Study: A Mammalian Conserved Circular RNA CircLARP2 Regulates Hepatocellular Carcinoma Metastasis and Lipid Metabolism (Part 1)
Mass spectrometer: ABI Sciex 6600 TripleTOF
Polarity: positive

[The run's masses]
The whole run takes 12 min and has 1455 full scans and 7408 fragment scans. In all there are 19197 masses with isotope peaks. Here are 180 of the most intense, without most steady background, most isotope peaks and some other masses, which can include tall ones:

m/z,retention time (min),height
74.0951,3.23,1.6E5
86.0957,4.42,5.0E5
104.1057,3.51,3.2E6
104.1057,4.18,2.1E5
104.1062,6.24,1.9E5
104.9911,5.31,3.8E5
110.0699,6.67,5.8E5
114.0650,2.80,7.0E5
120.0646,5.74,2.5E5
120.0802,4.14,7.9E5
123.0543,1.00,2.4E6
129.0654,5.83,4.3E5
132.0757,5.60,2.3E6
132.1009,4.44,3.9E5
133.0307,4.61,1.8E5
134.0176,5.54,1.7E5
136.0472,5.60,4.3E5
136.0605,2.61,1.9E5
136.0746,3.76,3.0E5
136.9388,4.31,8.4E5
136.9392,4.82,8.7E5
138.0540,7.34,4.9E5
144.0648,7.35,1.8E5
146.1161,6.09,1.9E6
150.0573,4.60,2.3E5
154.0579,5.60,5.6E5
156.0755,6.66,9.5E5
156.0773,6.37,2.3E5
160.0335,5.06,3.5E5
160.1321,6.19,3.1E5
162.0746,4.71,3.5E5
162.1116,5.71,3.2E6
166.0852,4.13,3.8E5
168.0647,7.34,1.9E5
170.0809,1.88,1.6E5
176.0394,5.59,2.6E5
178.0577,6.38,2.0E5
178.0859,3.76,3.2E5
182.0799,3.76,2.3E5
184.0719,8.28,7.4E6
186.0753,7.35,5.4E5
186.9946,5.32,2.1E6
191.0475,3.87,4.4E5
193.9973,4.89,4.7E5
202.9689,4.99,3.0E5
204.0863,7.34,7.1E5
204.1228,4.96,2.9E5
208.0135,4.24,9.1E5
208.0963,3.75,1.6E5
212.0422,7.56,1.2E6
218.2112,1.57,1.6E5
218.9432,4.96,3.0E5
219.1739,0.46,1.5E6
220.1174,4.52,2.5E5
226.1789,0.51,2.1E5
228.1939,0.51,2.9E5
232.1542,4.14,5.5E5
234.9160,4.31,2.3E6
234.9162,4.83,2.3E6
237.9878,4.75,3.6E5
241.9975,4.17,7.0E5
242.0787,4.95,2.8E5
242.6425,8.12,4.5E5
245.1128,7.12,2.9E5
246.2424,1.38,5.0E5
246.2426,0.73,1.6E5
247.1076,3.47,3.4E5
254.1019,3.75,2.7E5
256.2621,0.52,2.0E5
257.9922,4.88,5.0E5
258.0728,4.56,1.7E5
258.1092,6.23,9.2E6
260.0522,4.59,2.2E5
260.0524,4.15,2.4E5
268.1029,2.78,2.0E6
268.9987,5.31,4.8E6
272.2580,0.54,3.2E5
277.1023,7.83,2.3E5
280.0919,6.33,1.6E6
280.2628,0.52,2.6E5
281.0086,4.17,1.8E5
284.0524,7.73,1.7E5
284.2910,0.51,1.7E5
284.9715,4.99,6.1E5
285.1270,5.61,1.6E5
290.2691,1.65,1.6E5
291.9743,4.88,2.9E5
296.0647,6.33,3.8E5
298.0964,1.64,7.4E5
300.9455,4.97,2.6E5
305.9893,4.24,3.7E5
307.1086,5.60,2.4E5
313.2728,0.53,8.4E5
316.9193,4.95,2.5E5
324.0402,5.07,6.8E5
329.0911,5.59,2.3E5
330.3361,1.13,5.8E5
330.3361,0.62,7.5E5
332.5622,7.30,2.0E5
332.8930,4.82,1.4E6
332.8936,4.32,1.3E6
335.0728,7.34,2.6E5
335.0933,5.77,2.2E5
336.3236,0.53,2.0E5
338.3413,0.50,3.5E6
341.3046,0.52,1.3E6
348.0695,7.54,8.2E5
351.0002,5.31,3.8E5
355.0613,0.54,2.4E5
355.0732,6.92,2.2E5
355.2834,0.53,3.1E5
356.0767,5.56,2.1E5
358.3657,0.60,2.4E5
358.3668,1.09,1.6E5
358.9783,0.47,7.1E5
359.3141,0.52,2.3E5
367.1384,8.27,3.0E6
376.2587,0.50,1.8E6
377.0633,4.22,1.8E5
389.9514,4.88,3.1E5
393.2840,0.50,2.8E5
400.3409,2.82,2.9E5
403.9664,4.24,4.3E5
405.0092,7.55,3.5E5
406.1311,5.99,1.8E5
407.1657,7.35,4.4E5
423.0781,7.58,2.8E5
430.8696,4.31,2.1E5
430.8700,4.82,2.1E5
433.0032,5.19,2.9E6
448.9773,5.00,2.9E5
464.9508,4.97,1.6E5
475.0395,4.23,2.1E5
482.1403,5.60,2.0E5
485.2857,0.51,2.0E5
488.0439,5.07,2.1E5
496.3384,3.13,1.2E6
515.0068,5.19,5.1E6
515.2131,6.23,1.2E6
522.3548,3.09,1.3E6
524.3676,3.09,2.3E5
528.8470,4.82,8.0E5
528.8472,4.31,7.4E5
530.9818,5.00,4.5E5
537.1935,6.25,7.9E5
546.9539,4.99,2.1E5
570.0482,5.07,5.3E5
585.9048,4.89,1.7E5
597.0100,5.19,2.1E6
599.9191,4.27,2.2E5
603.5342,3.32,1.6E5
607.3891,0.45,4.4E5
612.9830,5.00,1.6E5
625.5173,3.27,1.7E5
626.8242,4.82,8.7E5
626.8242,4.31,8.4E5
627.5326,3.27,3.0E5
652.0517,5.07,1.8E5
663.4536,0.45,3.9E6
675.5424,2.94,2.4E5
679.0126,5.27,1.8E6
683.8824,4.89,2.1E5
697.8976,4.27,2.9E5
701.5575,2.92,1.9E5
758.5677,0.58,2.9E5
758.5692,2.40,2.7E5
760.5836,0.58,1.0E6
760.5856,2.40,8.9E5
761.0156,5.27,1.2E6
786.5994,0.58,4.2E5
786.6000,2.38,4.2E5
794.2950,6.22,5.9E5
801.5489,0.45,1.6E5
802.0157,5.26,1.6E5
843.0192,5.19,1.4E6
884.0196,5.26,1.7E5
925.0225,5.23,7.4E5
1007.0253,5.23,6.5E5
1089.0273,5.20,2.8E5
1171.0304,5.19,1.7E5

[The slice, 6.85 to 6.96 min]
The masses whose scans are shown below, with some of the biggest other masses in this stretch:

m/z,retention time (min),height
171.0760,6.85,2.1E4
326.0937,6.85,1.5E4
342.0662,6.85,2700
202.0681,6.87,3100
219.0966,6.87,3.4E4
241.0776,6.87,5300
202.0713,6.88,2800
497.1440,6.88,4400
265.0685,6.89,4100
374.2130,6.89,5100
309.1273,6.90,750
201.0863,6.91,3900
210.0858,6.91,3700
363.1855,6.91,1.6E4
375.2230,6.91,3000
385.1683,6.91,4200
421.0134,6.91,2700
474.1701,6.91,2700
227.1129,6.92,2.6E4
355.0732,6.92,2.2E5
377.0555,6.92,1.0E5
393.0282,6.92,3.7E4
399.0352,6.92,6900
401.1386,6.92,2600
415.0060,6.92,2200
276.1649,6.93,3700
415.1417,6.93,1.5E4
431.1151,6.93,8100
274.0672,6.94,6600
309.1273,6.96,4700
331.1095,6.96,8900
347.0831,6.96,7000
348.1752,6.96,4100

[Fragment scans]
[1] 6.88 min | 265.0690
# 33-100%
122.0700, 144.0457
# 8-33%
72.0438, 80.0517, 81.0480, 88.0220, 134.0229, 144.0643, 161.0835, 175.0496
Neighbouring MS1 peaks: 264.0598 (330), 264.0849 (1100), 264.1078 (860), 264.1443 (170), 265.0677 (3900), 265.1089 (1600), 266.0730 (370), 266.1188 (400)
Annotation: [M+K]+ of C9H14N4O3, probably Carnosine, NCCC(=O)NC(Cc1cnc[nH]1)C(=O)O. Class: Peptidomimetics. This ion alone may not settle the call.
Peak formulas, by exact mass: 72.0438 = C3H6NO+ (C6H8KN3O2 lost); 122.0700 = C6H8N3+ (C3H6KNO3 lost); 134.0229 = C7H4NO2+; 144.0643 = C6H10NO3+ (C3H4KN3 lost); 175.0496 = C9H7N2O2+

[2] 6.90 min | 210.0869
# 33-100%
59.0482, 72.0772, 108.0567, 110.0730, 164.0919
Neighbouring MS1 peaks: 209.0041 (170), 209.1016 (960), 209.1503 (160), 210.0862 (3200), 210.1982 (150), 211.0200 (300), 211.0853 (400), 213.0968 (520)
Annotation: The ion is C9H12N3O3+. This ion alone may not settle the call.
Peak formulas, by exact mass: 59.0482 = C3H7O+ (C6H5N3O2 lost)

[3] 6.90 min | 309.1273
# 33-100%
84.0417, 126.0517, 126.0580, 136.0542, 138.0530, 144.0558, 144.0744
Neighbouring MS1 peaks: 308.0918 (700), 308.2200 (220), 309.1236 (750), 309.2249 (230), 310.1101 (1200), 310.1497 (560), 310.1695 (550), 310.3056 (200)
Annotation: Tentative composition C11H21N2O8+. This scan alone may not settle the call.

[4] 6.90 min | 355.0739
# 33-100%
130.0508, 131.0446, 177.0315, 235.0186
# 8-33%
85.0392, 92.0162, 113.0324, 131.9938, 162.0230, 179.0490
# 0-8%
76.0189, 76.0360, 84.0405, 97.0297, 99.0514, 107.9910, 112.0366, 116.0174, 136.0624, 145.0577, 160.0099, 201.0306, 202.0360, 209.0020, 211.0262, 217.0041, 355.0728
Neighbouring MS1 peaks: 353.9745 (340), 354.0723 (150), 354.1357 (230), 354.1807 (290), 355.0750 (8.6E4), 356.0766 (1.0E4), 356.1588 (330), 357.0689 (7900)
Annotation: [M+H]+ of C10H18N4O6S2; probably Cys-Gly disulfide, NC(CSSCC(N)C(=O)NCC(=O)O)C(=O)NCC(=O)O or a near isomer. Class: Carboxylic acids and derivatives.
Peak formulas, by exact mass: 85.0392 = C3H5N2O+; 92.0162 = C2H6NOS+; 130.0508 = C5H8NO3+; 131.0446 = C4H7N2O3+; 162.0230 = C5H8NO3S+ (C5H11N3O3S lost); 177.0315 = C5H9N2O3S+ (C5H10N2O3S lost); 179.0490 = C5H11N2O3S+ (C5H8N2O3S lost); 235.0186 = C7H11N2O3S2+ (C3H8N2O3 lost); 355.0728 = C10H19N4O6S2+ precursor

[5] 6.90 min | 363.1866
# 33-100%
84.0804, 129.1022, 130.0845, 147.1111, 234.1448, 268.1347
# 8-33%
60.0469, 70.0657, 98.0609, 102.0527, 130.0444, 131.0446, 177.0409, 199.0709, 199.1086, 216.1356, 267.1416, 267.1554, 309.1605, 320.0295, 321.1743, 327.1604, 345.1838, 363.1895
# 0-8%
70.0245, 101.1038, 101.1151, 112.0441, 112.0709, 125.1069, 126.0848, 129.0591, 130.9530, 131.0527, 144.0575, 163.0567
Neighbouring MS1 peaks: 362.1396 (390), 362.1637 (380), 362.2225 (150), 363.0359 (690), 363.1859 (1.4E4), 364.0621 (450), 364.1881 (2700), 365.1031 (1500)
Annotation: Ion C14H27N4O7+, likely [M+H]+ of C14H26N4O7; structure open.
Peak formulas, by exact mass: 70.0657 = C4H8N+; 84.0804 = C5H10N+; 98.0609 = C5H8NO+; 125.1069 = C7H13N2+; 129.1022 = C6H13N2O+; 131.0446 = C4H7N2O3+; 147.1111 = C6H15N2O2+; 177.0409 = C7H5N4O2+; 199.0709 = C8H11N2O4+ (C6H16N2O3 lost); 199.1086 = C9H15N2O3+ (C5H12N2O4 lost); 234.1448 = C9H20N3O4+ (C5H7NO3 lost); 267.1554 = C10H23N2O6+ (C4H4N2O lost); 321.1743 = C12H25N4O6+ (C2H2O lost); 363.1895 = C14H27N4O7+ precursor

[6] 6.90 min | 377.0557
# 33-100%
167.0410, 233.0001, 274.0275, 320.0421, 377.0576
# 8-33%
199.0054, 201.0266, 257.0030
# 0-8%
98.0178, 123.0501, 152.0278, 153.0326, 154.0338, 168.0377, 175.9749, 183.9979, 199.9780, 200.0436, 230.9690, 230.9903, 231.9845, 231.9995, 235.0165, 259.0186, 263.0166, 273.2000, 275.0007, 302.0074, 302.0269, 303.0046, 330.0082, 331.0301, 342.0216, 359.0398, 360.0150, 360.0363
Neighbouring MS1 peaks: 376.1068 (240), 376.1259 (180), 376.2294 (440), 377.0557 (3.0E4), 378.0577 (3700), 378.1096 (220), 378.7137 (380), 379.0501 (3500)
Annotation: Comes out with scan 4, and the two masses fit one molecule, C10H18N4O6S2, as [M+H]+ there and [M+Na]+ here. [M+Na]+ of C10H18N4O6S2; probably Cys-Gly disulfide, NC(CSSCC(N)C(=O)NCC(=O)O)C(=O)NCC(=O)O or a near isomer.
Peak formulas, by exact mass: 152.0278 = C6H6N3S+; 175.9749 = C3H2N3O4S+; 230.9903 = C7H7N2O3S2+; 303.0046 = C8H12N2NaO5S2+ (C2H6N2O lost); 377.0576 = C10H18N4NaO6S2+ precursor

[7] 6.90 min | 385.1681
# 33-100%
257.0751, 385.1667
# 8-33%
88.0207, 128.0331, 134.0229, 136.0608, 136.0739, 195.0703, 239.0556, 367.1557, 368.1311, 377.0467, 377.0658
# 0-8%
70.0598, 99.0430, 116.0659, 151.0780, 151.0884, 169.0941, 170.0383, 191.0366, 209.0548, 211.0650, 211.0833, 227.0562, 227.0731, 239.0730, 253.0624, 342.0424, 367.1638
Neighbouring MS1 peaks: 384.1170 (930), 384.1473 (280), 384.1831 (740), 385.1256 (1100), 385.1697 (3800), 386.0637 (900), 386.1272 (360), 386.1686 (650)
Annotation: Elutes with scan 5, and together they fit one molecule, C14H26N4O7, as [M+H]+ there and [M+Na]+ here. That would make the ion C14H26N4NaO7+.
Peak formulas, by exact mass: 99.0430 = C5H7O2+; 128.0331 = C5H6NO3+; 134.0229 = C7H4NO2+; 136.0608 = C4H10NO4+; 195.0703 = C4H11N4O5+ (C10H15NaO2 lost); 209.0548 = C9H9N2O4+; 211.0650 = C4H11N4O6+ (C10H15NaO lost); 227.0562 = C10H11O6+; 227.0731 = C6H12N4NaO4+ (C8H14O3 lost); 239.0556 = C11H11O6+; 239.0730 = C7H12N4NaO4+ (C7H14O3 lost); 367.1557 = C14H24N4NaO6+ (H2O lost); 385.1667 = C14H26N4NaO7+ precursor

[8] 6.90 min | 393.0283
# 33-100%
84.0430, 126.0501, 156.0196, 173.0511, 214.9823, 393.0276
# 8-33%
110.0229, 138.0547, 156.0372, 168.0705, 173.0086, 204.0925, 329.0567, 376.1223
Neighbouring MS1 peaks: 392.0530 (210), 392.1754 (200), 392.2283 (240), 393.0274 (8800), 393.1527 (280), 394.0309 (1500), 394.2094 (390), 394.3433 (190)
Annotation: Comes out with scan 4, and together they fit one molecule, C10H18N4O6S2, as [M+H]+ there and [M+K]+ here. [M+K]+ of C10H18N4O6S2; a weak lead is Cys-Gly disulfide, NC(CSSCC(N)C(=O)NCC(=O)O)C(=O)NCC(=O)O or something close to it. Class: Carboxylic acids and derivatives. This ion alone may not settle the call.
Peak formulas, by exact mass: 110.0229 = C5H4NO2+; 138.0547 = C7H8NO2+; 329.0567 = C8H17N4O6S2+ (C2HK lost); 393.0276 = C10H18KN4O6S2+ precursor

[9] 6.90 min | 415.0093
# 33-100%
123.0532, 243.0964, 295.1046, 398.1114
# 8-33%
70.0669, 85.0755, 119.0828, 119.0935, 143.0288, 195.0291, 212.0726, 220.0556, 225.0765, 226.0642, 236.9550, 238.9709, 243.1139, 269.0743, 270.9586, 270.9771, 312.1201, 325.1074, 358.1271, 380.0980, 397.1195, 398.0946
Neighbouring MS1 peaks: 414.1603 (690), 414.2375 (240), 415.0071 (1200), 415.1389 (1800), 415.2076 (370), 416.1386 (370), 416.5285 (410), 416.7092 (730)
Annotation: Tentative composition C10H17KN4NaO6S2+. This ion alone may not settle the call. The spectrum may be mixed.
Peak formulas, by exact mass: 85.0755 = C4H9N2+; 123.0532 = C4H8N2NaO+; 225.0765 = C7H14N4NaOS+ (C3H3KO5S lost); 269.0743 = C9H14N2NaO6+ (CH3KN2S2 lost)

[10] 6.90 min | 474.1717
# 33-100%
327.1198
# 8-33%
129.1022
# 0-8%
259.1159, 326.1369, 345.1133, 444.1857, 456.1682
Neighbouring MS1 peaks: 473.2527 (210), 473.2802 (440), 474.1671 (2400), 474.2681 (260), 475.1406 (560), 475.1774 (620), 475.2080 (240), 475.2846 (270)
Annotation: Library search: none. Formula: undetermined.

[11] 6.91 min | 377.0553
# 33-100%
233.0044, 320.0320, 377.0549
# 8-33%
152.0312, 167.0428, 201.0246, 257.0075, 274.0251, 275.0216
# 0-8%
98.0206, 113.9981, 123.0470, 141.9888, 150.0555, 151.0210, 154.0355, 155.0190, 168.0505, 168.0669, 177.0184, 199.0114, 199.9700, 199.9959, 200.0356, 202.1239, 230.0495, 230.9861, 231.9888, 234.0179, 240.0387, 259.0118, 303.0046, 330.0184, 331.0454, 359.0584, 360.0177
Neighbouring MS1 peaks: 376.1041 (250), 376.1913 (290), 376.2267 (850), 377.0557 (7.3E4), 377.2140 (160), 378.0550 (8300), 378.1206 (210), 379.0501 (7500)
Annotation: Appears at about the same time as scan 4, and the two masses fit one molecule, C10H18N4O6S2, as [M+H]+ there and [M+Na]+ here. So this ion is probably C10H18N4NaO6S2+.
Peak formulas, by exact mass: 98.0206 = C2H5NNaO2+; 113.9981 = C2H5NNaOS+; 233.0044 = C7H9N2O3S2+ (C3H9N2NaO3 lost); 303.0046 = C8H12N2NaO5S2+ (C2H6N2O lost); 320.0320 = C8H15N3NaO5S2+ (C2H3NO lost); 330.0184 = C9H13N3NaO5S2+ (CH5NO lost); 377.0549 = C10H18N4NaO6S2+ precursor
Possible structures for C10H18N4O6S2 [M+Na]+ (probability): Cys-Gly disulfide, NC(CSSCC(N)C(=O)NCC(=O)O)C(=O)NCC(=O)O, p=0.47; NCC(=O)NC(CSSCC(NC(=O)CN)C(=O)O)C(=O)O, p=0.06; NCC(=O)NC(CSSCC(N)C(=O)NCC(=O)O)C(=O)O, p=0.04; something else, p=0.43

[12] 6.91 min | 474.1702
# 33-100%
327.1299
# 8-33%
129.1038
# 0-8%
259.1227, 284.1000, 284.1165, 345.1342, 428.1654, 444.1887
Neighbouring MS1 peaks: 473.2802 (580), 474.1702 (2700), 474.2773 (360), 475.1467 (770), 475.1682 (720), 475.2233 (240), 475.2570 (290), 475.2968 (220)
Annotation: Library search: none. Ranked ion formulas (unconfirmed): C23H28N3O6S+, score 0.08.

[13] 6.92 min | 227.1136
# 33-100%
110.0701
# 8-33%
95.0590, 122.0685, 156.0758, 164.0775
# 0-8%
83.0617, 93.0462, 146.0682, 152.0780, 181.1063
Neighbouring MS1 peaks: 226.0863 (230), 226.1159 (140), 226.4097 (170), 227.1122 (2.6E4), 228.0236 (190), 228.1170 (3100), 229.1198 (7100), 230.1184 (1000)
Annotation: Elutes with scan 1, and together they fit one molecule, C9H14N4O3, as [M+K]+ there and [M+H]+ here. [M+H]+ of Carnosine (C9H14N4O3); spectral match. NCCC(=O)NC(Cc1c[nH]cn1)C(=O)O. Class: Peptidomimetics.
Peak formulas, by exact mass: 95.0590 = C5H7N2+ (C4H8N2O3 lost); 110.0701 = C5H8N3+ histidine immonium; 156.0758 = C6H10N3O2+ (C3H5NO lost); 181.1063 = C8H13N4O+ (CH2O2 lost)

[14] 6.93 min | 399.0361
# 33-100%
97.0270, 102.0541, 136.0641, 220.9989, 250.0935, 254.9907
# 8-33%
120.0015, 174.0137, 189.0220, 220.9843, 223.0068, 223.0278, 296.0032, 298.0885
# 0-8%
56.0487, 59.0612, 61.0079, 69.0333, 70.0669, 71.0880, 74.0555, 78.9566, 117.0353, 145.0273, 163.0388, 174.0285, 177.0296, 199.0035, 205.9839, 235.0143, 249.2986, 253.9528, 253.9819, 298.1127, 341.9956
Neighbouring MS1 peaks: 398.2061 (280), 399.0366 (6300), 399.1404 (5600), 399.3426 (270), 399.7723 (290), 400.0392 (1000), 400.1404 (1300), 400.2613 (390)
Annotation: Comes out with scan 4, and the two masses fit one molecule, C10H18N4O6S2, as [M+H]+ there and [M+2Na-H]+ here. Going by this scan only: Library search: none. Formula: undetermined. Losses from the precursor: C6H8O6 to 223.0068. By mass alone: 102.0541 C4H8NO2+, 56.0487 C3H6N+.

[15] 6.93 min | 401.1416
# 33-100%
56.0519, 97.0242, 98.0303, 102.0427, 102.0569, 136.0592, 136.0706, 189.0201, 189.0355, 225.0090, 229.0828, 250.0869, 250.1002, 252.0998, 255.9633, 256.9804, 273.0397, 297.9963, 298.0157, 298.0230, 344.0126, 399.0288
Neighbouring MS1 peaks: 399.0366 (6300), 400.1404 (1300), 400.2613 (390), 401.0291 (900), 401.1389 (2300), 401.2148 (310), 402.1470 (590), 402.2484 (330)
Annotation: Comes out with scan 5, and together they fit one molecule, C14H26N4O7, as [M+H]+ there and [M+K]+ here. The ion is then C14H26KN4O7+.

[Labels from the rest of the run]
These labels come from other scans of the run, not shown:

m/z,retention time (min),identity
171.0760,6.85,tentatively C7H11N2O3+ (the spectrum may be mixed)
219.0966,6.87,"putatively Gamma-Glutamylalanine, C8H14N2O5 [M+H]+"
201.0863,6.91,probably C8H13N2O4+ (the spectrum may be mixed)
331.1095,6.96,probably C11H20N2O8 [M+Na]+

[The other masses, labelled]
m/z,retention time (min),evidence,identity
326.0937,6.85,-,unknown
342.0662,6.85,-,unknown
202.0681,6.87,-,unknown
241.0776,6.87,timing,probably [M+Na]+ of the molecule that gives 219.0966 (putatively Gamma-Glutamylalanine)
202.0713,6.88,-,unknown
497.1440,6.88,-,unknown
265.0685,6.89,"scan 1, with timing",probably [M+K]+ of the molecule that gives 227.1129 (putatively Carnosine)
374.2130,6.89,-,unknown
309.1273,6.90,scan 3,tentatively C11H21N2O8+
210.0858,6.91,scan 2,probably C9H12N3O3+
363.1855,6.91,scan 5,probably C14H26N4O7 [M+H]+
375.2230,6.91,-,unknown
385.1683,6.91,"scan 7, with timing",probably [M+Na]+ of the molecule that gives 363.1855 (C14H26N4O7)
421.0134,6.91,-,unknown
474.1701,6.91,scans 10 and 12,unknown
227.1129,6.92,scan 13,"putatively Carnosine, C9H14N4O3 [M+H]+"
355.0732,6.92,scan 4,"likely Cys-Gly disulfide or an isomer, C10H18N4O6S2 [M+H]+"
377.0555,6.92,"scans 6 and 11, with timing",probably [M+Na]+ of the molecule that gives 355.0732 (likely Cys-Gly disulfide or an isomer)
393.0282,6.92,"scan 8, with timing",probably [M+K]+ of the molecule that gives 355.0732 (likely Cys-Gly disulfide or an isomer)
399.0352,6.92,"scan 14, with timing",probably [M+2Na-H]+ of the molecule that gives 355.0732 (likely Cys-Gly disulfide or an isomer)
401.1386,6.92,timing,probably [M+K]+ of the molecule that gives 363.1855 (C14H26N4O7)
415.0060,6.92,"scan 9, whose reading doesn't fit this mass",unknown
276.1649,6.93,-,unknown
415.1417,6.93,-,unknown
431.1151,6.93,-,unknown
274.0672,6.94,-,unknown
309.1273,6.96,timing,probably [M+H]+ of the molecule that gives 331.1095 (C11H20N2O8)
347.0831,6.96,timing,probably [M+K]+ of the molecule that gives 331.1095 (C11H20N2O8)
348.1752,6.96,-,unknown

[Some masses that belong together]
- At 6.87 min, 2 masses probably come from one molecule, putatively Gamma-Glutamylalanine (C8H14N2O5): 219.0966 [M+H]+ and 241.0776 [M+Na]+.
- At 6.91 min, 3 masses probably come from one molecule, C14H26N4O7: 363.1855 [M+H]+, 385.1683 [M+Na]+ and 401.1386 [M+K]+.
- At 6.92 min, 4 masses probably come from one molecule, likely Cys-Gly disulfide or an isomer (C10H18N4O6S2): 355.0732 [M+H]+, 377.0555 [M+Na]+, 393.0282 [M+K]+ and 399.0352 [M+2Na-H]+.
- At 6.92 min, 2 masses probably come from one molecule, putatively Carnosine (C9H14N4O3): 227.1129 [M+H]+ and 265.0685 [M+K]+.
- At 6.96 min, 3 masses probably come from one molecule, C11H20N2O8: 331.1095 [M+Na]+, 309.1273 [M+H]+ and 347.0831 [M+K]+.